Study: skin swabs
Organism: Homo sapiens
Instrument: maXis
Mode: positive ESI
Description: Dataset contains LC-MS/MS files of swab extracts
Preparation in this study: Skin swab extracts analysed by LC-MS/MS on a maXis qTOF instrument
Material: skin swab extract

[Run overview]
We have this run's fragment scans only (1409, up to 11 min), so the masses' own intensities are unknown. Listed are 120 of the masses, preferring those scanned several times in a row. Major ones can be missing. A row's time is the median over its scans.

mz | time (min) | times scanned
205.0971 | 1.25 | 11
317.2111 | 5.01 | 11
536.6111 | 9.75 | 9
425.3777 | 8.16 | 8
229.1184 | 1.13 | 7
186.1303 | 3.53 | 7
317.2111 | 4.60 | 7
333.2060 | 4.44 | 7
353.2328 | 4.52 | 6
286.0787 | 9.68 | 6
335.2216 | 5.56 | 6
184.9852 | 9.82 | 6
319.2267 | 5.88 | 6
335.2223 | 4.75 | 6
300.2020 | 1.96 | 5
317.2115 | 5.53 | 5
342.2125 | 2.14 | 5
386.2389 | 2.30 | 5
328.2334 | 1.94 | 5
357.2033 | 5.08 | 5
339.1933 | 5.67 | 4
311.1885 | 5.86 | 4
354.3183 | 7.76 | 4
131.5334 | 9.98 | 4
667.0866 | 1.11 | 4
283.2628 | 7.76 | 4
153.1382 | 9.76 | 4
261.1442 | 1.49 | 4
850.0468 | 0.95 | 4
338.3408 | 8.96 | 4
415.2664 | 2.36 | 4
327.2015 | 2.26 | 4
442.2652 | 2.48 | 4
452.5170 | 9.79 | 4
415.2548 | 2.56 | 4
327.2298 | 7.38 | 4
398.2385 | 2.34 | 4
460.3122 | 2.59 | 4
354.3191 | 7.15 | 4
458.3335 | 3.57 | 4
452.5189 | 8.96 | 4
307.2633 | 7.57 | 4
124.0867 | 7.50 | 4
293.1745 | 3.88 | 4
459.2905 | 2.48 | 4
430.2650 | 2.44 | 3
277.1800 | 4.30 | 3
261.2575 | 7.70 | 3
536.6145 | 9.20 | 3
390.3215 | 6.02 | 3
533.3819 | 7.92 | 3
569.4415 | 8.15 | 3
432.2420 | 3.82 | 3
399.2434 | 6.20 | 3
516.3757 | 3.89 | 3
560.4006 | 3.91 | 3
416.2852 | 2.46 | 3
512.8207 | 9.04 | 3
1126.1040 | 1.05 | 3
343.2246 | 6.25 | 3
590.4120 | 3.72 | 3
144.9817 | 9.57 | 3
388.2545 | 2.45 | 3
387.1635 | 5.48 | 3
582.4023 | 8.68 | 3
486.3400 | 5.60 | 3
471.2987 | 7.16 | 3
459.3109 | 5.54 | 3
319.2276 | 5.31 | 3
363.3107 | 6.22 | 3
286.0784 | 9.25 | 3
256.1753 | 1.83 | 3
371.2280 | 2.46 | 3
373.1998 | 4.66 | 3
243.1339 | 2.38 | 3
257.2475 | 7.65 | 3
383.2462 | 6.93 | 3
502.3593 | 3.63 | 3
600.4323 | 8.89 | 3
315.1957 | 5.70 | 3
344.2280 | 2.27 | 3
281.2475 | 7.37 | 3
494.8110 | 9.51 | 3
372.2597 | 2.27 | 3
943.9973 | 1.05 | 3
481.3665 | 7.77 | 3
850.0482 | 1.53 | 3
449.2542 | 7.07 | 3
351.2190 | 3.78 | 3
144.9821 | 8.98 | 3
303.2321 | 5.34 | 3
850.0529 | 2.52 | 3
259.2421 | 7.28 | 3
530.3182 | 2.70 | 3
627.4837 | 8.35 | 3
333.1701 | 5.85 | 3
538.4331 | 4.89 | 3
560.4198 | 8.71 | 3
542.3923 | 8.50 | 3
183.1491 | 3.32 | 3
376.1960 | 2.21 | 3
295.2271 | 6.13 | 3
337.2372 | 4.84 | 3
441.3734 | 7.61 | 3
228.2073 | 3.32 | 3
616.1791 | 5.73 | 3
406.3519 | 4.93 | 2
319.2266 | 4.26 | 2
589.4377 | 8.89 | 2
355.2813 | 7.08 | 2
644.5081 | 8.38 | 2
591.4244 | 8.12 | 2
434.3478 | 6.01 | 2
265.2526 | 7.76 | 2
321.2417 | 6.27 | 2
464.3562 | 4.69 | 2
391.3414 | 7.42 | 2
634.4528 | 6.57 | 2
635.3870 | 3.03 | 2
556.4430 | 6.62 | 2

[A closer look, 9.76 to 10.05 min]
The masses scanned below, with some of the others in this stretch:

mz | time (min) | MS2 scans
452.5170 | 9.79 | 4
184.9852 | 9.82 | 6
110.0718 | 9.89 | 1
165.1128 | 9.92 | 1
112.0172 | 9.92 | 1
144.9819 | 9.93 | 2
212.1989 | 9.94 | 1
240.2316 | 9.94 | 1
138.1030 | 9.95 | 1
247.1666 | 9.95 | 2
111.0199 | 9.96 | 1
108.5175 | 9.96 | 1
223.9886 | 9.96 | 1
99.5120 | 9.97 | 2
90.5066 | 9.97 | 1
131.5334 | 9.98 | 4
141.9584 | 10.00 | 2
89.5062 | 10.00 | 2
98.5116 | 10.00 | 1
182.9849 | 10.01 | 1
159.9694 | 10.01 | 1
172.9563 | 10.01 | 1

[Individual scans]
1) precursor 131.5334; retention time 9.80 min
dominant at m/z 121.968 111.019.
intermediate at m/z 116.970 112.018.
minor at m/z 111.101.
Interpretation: Likely inorganic or metal-containing ion. A better scan would help confirm this. (p = 0.77)

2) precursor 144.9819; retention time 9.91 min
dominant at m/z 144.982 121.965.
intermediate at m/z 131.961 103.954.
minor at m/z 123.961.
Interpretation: Likely inorganic or metal-containing ion. (p = 0.80)

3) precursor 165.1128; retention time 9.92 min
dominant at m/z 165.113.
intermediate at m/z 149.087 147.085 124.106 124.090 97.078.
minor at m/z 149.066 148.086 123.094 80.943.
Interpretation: Best ion formula, uncertain: C8H13N4+. A better scan would help confirm this.

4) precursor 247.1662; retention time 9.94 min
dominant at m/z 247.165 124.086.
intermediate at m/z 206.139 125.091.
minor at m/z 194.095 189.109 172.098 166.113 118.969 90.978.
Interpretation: The ion is C12H19N6+. A better scan would help confirm this. (p = 0.97).
Fragment ions:
247.165 = C12H19N6+ (precursor)
206.139 = C10H16N5+ (C2H3N lost)
124.086 = C6H10N3+

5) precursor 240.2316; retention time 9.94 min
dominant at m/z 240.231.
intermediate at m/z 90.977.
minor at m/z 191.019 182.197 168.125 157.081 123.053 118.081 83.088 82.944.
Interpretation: The ion is C15H30NO+. A better scan would help confirm this.

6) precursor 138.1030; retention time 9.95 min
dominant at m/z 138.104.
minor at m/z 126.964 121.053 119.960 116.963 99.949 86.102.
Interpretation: Best ion formula, uncertain: C7H12N3+. A better scan would help confirm this.

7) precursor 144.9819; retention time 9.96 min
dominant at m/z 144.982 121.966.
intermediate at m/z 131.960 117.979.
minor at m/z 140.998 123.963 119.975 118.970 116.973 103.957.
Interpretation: Likely inorganic or metal-containing ion. (p = 0.80)

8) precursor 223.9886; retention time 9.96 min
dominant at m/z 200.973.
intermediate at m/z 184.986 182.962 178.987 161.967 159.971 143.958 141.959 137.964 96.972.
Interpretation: Likely inorganic or metal-containing ion. A better scan would help confirm this. (p = 0.78)

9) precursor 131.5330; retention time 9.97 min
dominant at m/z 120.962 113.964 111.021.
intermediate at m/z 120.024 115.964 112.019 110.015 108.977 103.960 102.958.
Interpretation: Likely inorganic or metal-containing ion. A better scan would help confirm this. (p = 0.69)

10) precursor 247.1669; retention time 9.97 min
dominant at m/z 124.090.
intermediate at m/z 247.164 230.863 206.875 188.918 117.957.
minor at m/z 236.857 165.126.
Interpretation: The ion is C12H19N6+. A better scan would help confirm this. Much of the strong signal is not assigned to this ion.

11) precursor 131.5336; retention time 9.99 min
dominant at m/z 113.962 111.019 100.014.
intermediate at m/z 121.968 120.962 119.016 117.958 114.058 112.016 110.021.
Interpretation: Likely inorganic or metal-containing ion. A better scan would help confirm this. (p = 0.72)

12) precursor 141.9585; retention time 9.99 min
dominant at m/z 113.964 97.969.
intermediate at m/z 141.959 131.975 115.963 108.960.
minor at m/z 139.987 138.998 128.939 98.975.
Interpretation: Likely inorganic or metal-containing ion. (p = 0.80)

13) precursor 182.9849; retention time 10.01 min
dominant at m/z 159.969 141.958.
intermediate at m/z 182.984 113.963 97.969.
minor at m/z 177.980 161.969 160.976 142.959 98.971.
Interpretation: Likely inorganic or metal-containing ion. (p = 0.80)

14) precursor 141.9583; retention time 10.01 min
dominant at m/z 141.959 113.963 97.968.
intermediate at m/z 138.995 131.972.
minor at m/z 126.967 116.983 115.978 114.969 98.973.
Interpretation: Likely inorganic or metal-containing ion. (p = 0.80)

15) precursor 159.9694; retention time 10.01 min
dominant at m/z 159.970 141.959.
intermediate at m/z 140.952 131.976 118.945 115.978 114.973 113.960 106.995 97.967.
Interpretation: Likely inorganic or metal-containing ion. A better scan would help confirm this. (p = 0.77)

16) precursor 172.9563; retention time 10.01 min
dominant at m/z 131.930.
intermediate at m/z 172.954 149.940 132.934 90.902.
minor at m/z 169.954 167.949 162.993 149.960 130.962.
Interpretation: Likely inorganic or metal-containing ion. (p = 0.80)

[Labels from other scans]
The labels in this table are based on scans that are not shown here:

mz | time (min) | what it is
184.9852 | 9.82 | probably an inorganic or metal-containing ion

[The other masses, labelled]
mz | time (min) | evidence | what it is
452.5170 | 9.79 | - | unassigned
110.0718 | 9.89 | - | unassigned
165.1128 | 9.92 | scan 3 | tentatively C8H13N4+
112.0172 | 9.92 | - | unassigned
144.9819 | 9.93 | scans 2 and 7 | probably an inorganic or metal-containing ion
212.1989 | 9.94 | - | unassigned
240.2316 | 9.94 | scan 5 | probably C15H30NO+
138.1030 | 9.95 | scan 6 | tentatively C7H12N3+
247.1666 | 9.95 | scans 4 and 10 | probably C12H19N6+
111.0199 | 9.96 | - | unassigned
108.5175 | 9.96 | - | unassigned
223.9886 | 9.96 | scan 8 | probably an inorganic or metal-containing ion
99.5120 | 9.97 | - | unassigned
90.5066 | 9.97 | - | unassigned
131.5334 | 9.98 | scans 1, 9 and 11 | probably an inorganic or metal-containing ion
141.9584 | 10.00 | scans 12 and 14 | probably an inorganic or metal-containing ion
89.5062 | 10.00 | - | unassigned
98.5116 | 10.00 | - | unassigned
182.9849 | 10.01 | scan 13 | probably an inorganic or metal-containing ion
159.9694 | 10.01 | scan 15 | probably an inorganic or metal-containing ion
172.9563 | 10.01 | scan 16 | probably an inorganic or metal-containing ion